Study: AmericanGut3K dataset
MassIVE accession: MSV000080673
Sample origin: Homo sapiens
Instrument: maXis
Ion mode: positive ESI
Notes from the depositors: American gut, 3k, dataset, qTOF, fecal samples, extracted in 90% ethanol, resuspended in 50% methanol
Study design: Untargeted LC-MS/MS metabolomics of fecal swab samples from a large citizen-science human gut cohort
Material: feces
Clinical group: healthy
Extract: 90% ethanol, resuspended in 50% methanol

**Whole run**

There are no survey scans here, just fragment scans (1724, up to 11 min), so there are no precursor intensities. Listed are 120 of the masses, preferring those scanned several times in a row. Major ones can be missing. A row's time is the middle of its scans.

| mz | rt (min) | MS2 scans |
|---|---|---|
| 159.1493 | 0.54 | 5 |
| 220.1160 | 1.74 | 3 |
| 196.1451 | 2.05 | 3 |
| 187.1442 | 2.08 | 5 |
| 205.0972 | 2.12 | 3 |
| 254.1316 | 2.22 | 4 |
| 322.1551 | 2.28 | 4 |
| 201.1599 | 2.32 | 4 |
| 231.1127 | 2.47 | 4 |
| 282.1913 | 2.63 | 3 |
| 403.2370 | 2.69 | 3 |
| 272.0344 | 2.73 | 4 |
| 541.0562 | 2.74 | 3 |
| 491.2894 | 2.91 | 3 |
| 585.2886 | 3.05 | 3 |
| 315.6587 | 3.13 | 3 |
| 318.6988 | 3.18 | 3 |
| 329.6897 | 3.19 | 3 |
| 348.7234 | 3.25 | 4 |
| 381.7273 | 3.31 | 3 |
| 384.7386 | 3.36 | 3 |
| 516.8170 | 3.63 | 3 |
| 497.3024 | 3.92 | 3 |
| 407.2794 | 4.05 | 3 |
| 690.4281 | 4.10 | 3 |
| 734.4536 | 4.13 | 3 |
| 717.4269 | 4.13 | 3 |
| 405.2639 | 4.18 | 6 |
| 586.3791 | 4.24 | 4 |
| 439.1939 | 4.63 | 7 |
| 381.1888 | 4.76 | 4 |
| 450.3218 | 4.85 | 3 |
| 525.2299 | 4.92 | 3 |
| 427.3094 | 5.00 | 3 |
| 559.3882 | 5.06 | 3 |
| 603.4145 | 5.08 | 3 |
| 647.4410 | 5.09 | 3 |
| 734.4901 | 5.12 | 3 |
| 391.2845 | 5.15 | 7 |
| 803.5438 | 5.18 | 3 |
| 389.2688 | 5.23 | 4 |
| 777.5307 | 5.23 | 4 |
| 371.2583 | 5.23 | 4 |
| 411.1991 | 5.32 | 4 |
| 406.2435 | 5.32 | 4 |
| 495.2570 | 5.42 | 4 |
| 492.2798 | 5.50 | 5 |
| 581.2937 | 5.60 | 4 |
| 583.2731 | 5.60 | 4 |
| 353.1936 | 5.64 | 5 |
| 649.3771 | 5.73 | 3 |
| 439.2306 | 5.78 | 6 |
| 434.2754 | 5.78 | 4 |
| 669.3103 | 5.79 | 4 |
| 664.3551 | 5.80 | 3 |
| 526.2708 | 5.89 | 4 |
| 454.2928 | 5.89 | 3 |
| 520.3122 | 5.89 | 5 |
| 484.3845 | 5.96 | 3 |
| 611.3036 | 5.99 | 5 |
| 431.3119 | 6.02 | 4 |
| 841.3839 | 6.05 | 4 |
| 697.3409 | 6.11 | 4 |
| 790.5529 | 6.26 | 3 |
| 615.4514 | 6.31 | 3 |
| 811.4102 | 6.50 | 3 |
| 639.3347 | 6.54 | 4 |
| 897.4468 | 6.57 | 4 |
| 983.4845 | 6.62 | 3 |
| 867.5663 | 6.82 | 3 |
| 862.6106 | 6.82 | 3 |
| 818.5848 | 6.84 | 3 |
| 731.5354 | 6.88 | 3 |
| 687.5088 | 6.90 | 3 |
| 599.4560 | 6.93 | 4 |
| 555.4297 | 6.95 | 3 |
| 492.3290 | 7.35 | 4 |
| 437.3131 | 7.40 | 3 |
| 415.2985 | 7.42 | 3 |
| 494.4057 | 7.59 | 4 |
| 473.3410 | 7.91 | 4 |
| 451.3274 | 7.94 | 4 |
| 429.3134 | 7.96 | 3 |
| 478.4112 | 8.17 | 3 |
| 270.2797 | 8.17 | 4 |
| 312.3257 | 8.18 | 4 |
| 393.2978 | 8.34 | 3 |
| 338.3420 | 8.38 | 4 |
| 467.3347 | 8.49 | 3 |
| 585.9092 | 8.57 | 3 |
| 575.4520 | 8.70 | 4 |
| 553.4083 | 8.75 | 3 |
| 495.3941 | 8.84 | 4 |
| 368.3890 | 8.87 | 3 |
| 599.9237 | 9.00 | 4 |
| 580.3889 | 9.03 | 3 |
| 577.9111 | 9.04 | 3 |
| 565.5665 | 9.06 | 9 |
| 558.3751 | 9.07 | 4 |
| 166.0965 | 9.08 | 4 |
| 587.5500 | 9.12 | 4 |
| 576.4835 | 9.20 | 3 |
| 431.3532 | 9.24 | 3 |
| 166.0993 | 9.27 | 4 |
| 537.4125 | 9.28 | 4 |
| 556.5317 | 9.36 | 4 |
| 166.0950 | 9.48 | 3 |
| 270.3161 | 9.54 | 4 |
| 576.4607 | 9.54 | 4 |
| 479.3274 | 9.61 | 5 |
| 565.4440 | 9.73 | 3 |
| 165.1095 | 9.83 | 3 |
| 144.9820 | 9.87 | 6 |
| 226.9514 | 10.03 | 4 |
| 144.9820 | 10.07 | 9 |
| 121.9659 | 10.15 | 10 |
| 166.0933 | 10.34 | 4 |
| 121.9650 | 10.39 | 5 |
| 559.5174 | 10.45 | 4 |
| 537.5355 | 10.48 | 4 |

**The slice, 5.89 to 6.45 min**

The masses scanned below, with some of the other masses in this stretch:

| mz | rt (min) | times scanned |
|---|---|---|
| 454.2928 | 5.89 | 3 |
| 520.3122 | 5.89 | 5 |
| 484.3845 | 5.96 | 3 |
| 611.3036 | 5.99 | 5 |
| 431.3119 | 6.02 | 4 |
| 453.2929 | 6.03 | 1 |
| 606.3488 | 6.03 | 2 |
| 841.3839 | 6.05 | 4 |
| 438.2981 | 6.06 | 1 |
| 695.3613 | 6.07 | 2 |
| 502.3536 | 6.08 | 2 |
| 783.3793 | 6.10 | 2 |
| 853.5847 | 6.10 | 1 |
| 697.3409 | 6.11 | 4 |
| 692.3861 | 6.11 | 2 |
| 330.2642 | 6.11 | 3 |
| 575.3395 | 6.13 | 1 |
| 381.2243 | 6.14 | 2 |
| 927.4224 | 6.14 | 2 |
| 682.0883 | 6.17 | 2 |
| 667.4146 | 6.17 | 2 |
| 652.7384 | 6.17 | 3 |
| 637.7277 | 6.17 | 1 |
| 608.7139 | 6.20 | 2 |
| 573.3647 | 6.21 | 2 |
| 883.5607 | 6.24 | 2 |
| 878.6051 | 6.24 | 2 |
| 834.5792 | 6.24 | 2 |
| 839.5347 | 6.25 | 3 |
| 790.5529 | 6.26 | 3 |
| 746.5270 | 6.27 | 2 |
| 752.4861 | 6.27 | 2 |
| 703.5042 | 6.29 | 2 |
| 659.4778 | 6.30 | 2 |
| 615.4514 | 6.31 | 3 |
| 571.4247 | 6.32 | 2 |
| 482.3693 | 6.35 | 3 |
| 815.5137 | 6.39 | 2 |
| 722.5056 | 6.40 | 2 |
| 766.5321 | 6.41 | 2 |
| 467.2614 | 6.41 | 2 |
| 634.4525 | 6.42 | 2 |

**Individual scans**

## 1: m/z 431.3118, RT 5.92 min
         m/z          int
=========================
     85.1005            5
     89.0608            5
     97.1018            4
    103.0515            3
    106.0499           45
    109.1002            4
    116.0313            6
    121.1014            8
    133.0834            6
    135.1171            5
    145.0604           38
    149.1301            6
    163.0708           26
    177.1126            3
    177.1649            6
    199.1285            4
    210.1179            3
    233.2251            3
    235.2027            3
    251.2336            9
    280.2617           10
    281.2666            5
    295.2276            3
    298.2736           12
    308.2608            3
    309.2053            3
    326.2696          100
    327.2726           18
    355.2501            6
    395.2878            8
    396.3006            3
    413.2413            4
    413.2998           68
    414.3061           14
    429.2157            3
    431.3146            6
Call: Ion C22H43N2O6+, likely [M+H]+ of C22H42N2O6; structure open. (p = 0.97). Likely class: Carboxylic acids and derivatives.
Peaks:
431.3146 C22H43N2O6+ (precursor)
413.2998 C22H41N2O5+
326.2696 C19H36NO3+
298.2736 C18H36NO2+
163.0708 C5H11N2O4+
145.0604 C5H9N2O3+
135.1171 C10H15+
121.1014 C9H13+
109.1002 C8H13+
106.0499 C3H8NO3+
97.1018 C7H13+
85.1005 C6H13+
Structure candidates for C22H42N2O6 [M+H]+, most likely first:
N-3-hydroxy-13-methyl-hexadecanoyl glycyl-serine, CC(C)CCCCCCCCCCCC(O)CC(=O)NCC(=O)NC(CO)C(=O)O: 46%
CCCCCCCCCCCCCCC(O)CC(=O)NCC(=O)NC(CO)C(=O)O (in silico): 4%
not listed: 50%

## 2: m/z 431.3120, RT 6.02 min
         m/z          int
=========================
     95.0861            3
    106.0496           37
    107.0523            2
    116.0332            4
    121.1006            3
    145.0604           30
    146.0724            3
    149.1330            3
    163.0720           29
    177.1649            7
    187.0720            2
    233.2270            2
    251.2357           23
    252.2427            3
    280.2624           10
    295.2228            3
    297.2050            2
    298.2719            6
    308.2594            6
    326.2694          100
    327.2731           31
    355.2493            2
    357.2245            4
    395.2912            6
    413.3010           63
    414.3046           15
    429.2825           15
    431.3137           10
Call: Ion C22H43N2O6+, likely [M+H]+ of C22H42N2O6; structure open. (p = 0.98).
Peaks:
431.3137 C22H43N2O6+ (precursor)
413.3010 C22H41N2O5+
395.2912 C22H39N2O4+
326.2694 C19H36NO3+
308.2594 C19H34NO2+
280.2624 C18H34NO+
251.2357 C17H31O+
163.0720 C5H11N2O4+
145.0604 C5H9N2O3+
106.0496 C3H8NO3+
Structure candidates for C22H42N2O6 [M+H]+, most likely first:
N-3-hydroxy-13-methyl-hexadecanoyl glycyl-serine, CC(C)CCCCCCCCCCCC(O)CC(=O)NCC(=O)NC(CO)C(=O)O: 46%
CCCCCCCCCCCCCCC(O)CC(=O)NCC(=O)NC(CO)C(=O)O (in silico): 4%
not listed: 50%

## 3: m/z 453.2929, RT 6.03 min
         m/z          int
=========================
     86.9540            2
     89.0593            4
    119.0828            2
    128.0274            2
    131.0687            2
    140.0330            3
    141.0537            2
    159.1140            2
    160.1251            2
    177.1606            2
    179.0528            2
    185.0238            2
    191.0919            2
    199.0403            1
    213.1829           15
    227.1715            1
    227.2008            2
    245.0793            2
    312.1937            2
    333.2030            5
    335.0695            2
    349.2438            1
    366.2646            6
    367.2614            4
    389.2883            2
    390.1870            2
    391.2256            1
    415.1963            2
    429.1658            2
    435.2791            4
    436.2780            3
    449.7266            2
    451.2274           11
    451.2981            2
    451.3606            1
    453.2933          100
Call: Appears at about the same time as scan 1, and together they fit one molecule, C22H42N2O6, as [M+H]+ there and [M+Na]+ here. That would make the ion C22H42N2NaO6+.

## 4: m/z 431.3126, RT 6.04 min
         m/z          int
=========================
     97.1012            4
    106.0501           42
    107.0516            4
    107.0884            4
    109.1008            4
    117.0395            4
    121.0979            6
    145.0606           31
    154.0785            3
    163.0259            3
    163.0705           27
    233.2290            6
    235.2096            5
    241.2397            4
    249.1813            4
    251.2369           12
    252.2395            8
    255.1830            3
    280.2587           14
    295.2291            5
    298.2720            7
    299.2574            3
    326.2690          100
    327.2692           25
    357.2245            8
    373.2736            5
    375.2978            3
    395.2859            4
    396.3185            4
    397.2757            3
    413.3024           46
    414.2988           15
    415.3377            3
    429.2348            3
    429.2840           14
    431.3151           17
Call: Ion C22H43N2O6+, likely [M+H]+ of C22H42N2O6; structure open. (p = 0.95).
Peaks:
431.3151 C22H43N2O6+ (precursor)
413.3024 C22H41N2O5+
326.2690 C19H36NO3+
251.2369 C17H31O+
163.0705 C5H11N2O4+
145.0606 C5H9N2O3+
121.0979 C4H13N2O2+
106.0501 C3H8NO3+
97.1012 C7H13+
Structure candidates for C22H42N2O6 [M+H]+, most likely first:
N-3-hydroxy-13-methyl-hexadecanoyl glycyl-serine, CC(C)CCCCCCCCCCCC(O)CC(=O)NCC(=O)NC(CO)C(=O)O: 46%
CCCCCCCCCCCCCCC(O)CC(=O)NCC(=O)NC(CO)C(=O)O (in silico): 4%
not listed: 50%

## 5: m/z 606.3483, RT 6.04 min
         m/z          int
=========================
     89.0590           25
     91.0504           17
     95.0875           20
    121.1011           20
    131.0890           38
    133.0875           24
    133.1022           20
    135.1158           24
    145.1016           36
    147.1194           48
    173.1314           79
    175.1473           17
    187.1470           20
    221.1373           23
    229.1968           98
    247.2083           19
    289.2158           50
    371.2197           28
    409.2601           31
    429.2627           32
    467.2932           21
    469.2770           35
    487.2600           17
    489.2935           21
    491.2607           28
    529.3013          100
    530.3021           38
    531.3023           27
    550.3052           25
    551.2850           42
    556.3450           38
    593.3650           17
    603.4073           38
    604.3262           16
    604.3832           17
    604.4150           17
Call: Best ion formula, uncertain: C29H52NO12+. A better scan would help confirm this.

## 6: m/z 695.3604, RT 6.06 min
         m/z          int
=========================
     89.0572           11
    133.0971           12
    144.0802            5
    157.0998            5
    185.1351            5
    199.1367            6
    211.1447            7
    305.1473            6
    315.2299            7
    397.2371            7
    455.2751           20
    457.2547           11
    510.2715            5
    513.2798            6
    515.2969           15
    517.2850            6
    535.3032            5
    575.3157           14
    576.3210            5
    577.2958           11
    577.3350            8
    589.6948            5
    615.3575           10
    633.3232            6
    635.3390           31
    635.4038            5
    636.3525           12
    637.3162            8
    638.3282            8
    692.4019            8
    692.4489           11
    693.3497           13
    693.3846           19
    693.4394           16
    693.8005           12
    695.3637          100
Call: Best ion formula, uncertain: C36H55O13+. A better scan would help confirm this.

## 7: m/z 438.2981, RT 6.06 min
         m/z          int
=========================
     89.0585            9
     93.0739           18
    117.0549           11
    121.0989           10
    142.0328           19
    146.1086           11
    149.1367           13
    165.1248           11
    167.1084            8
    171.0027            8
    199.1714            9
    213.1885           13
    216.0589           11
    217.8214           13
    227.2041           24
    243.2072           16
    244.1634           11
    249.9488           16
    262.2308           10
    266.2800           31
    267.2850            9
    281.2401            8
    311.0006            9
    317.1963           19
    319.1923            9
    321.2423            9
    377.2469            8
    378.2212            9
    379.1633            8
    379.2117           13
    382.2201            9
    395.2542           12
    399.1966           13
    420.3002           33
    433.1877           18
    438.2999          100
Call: Best ion formula, uncertain: C21H45NO6P+. A better scan would help confirm this.

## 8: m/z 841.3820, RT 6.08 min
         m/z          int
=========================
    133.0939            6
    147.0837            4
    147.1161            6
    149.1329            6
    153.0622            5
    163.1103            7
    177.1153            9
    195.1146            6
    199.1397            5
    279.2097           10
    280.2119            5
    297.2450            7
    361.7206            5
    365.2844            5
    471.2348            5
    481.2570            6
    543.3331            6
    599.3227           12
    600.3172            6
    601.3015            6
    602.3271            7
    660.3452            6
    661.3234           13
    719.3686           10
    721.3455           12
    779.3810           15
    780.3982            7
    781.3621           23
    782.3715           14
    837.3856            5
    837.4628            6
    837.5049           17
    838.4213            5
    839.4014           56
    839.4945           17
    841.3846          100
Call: Best ion formula, uncertain: C41H54N8NaO10+. A better scan would help confirm this.

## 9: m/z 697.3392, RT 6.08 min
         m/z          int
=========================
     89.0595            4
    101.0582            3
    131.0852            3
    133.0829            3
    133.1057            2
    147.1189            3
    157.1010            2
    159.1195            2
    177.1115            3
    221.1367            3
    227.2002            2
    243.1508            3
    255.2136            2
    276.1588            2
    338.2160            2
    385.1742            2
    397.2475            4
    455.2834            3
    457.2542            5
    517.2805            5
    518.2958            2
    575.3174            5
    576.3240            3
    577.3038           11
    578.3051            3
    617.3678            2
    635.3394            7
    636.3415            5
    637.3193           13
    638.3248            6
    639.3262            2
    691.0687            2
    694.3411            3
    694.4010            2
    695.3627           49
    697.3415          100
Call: Best ion formula, uncertain: C33H54NaO14+. A better scan would help confirm this.

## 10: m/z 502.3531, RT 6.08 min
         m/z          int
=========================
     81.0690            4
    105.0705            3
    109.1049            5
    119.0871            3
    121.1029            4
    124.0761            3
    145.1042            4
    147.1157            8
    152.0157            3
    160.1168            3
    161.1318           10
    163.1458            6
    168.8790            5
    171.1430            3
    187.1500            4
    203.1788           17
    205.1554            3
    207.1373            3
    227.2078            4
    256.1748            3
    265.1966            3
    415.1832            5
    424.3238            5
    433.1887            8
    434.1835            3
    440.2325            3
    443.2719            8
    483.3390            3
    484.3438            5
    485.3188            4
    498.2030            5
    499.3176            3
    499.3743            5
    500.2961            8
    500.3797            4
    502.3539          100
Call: Best ion formula, uncertain: C30H48NO5+.

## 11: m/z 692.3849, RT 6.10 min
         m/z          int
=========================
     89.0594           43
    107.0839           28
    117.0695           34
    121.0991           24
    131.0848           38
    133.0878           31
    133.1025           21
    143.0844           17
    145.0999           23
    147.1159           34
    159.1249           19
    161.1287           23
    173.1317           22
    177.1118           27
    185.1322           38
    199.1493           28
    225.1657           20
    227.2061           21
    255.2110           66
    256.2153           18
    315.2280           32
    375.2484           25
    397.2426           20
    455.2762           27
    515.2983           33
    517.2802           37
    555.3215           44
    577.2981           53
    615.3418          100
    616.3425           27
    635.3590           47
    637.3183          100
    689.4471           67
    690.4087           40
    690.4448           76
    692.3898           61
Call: By mass alone: 173.1317 C13H17+, 161.1287 C7H17N2O2+, 131.0848 C10H11+, 117.0695 C9H9+, 89.0594 C4H9O2+.

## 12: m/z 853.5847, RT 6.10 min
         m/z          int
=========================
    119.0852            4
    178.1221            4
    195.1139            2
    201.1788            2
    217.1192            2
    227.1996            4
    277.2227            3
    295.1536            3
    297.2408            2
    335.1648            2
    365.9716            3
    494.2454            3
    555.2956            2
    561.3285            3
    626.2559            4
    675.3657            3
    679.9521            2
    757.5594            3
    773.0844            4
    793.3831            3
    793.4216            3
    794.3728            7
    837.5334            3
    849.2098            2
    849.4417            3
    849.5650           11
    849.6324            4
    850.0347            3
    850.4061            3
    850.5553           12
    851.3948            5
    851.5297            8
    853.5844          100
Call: Best ion formula, uncertain: C42H86NaO15+. This ion alone may not settle the call.

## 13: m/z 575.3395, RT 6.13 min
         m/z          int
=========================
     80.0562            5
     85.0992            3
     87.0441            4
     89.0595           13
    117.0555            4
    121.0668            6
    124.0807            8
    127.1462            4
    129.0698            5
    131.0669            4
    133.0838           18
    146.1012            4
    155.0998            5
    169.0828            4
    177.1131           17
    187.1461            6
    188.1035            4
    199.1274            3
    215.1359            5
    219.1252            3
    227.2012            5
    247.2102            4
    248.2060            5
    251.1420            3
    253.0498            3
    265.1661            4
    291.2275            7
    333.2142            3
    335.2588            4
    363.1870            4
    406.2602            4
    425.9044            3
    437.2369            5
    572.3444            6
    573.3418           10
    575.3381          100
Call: By mass alone: 129.0698 C10H9+, 89.0595 C4H9O2+, 87.0441 C4H7O2+.

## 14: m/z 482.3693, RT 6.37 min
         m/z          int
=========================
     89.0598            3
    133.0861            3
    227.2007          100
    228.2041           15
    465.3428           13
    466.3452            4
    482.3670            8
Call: [M+NH4]+ of C24H48O8; probably CCCCCCCCCCCC(=O)OCCOCCOCCOCCOCCOCCO or a near isomer. (p = 0.77).
Peaks:
482.3670 C24H52NO8+ (precursor)
465.3428 C24H49O8+
227.2007 C14H27O2+

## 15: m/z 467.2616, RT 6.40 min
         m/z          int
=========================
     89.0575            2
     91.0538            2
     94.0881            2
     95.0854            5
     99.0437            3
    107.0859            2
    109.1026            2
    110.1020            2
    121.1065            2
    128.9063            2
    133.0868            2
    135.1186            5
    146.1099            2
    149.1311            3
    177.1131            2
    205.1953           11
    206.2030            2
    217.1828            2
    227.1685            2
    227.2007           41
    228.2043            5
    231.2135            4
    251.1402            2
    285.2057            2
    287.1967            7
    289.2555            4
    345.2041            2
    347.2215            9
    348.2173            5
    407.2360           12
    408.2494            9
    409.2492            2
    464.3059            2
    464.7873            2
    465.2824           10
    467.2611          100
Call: Ion C23H40NaO8+, likely [M+Na]+ of C23H40O8; structure open. (p = 0.78).
Peaks:
467.2611 C23H40NaO8+ (precursor)
347.2215 C21H31O4+
345.2041 C19H30NaO4+
285.2057 C16H29O4+
227.2007 C14H27O2+
205.1953 C15H25+
99.0437 C5H7O2+
95.0854 C7H11+

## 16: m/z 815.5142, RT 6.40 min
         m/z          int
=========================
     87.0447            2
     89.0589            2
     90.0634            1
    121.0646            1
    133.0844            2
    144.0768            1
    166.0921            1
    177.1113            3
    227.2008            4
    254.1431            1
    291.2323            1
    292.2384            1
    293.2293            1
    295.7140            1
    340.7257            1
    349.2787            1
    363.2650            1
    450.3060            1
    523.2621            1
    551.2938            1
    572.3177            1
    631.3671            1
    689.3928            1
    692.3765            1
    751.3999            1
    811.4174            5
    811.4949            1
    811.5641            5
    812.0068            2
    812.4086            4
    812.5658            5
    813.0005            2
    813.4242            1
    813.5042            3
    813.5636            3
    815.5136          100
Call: Best ion formula, uncertain: C41H76NaO14+. This ion alone may not settle the call.

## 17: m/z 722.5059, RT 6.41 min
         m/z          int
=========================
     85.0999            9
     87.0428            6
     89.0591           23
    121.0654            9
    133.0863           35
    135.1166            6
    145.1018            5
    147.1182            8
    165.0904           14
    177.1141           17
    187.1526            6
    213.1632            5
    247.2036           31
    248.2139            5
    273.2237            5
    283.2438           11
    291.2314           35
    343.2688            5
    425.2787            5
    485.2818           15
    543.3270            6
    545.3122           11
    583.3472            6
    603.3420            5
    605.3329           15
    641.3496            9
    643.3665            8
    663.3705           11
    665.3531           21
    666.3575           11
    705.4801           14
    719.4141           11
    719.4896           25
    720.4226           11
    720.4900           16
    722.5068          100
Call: The ion is C37H72NO12+.

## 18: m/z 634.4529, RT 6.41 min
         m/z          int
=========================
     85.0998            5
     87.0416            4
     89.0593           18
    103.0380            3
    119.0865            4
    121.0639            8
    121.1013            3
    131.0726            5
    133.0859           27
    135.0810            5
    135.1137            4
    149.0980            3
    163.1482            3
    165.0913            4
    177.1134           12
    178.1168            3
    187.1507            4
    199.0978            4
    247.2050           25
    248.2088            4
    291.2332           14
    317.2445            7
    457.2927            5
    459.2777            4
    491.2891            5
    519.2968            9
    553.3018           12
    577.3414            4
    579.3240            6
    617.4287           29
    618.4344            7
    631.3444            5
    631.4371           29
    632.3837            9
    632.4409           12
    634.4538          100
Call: The ion is C33H64NO10+. A better scan would help confirm this.

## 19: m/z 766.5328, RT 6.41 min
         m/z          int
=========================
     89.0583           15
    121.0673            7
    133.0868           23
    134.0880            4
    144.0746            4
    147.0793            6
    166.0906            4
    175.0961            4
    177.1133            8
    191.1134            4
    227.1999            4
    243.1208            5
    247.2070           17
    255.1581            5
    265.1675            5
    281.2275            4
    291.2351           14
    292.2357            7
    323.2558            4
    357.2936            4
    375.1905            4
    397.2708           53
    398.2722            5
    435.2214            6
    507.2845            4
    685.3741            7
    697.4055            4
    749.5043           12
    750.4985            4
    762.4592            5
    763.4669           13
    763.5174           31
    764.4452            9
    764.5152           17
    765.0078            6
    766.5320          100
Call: Best ion formula, uncertain: C39H76NO13+. A better scan would help confirm this.

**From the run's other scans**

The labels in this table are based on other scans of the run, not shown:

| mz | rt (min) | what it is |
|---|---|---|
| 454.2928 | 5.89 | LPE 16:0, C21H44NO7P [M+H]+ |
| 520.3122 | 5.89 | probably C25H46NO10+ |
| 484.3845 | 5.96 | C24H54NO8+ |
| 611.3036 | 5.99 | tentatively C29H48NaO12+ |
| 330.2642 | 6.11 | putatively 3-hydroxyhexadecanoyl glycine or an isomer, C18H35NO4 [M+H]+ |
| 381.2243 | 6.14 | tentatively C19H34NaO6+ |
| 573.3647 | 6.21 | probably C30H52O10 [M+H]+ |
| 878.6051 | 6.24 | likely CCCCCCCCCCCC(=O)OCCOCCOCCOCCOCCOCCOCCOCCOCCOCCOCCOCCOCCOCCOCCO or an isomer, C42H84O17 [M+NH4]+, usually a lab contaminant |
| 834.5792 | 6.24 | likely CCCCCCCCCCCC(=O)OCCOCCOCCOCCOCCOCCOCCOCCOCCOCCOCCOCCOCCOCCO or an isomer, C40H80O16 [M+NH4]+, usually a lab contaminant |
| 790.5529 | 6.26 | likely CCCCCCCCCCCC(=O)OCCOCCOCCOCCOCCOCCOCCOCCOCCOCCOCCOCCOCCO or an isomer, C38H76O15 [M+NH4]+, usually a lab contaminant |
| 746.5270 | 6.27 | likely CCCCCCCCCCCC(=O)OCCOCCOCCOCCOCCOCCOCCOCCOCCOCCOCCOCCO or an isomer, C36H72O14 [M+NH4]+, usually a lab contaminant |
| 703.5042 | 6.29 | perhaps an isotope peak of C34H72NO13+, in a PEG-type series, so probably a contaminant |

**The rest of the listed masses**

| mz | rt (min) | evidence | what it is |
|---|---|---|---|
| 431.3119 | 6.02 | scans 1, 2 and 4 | probably C22H42N2O6 [M+H]+ |
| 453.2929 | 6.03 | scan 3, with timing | probably [M+Na]+ of the molecule that gives 431.3119 (C22H42N2O6) |
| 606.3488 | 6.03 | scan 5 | tentatively C29H52NO12+ |
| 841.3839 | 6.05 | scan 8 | tentatively C41H54N8NaO10+ |
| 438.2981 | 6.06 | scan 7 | tentatively C21H45NO6P+ |
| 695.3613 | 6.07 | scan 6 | tentatively C36H55O13+ |
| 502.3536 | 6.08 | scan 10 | tentatively C30H48NO5+ |
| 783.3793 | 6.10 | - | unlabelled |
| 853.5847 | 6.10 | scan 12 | tentatively C42H86NaO15+ |
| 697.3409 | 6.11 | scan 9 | tentatively C33H54NaO14+ |
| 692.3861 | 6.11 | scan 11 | unlabelled |
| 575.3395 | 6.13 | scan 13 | unlabelled |
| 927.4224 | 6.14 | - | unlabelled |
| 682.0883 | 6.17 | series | likely an ethoxylated polymer, in a series 44.026 Da apart in neutral mass |
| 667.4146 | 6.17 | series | likely an ethoxylated polymer, in a series 44.026 Da apart in neutral mass |
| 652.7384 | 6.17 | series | likely an ethoxylated polymer, in a series 44.026 Da apart in neutral mass |
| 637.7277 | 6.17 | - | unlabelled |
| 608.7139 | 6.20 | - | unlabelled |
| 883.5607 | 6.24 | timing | probably [M+Na]+ of the molecule that gives 878.6051 (C42H84O17), usually a lab contaminant |
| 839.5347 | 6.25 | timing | probably [M+Na]+ of the molecule that gives 834.5792 (C40H80O16), usually a lab contaminant |
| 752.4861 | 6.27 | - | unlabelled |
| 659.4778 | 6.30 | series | likely an ethoxylated polymer, in a series 44.026 Da apart in neutral mass |
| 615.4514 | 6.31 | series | likely an ethoxylated polymer, in a series 44.026 Da apart in neutral mass |
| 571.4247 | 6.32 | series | likely an ethoxylated polymer, in a series 44.026 Da apart in neutral mass |
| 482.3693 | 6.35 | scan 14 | likely CCCCCCCCCCCC(=O)OCCOCCOCCOCCOCCOCCO or an isomer, C24H48O8 [M+NH4]+, usually a lab contaminant |
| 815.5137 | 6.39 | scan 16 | tentatively C41H76NaO14+ |
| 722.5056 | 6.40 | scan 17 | probably C37H72NO12+ |
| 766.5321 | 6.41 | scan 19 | tentatively C39H76NO13+ |
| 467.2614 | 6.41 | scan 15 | probably C23H40O8 [M+Na]+ |
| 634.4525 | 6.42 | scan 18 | probably C33H64NO10+ |

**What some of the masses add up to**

- At 6.02 min, 2 masses probably come from one molecule, C22H42N2O6: 431.3119 [M+H]+ and 453.2929 [M+Na]+.
- At 6.24 min, 2 masses probably come from one molecule, likely CCCCCCCCCCCC(=O)OCCOCCOCCOCCOCCOCCOCCOCCOCCOCCOCCOCCOCCOCCOCCO or an isomer (C42H84O17), usually a lab contaminant: 878.6051 [M+NH4]+ and 883.5607 [M+Na]+.
- At 6.24 min, 2 masses probably come from one molecule, likely CCCCCCCCCCCC(=O)OCCOCCOCCOCCOCCOCCOCCOCCOCCOCCOCCOCCOCCOCCO or an isomer (C40H80O16), usually a lab contaminant: 834.5792 [M+NH4]+ and 839.5347 [M+Na]+.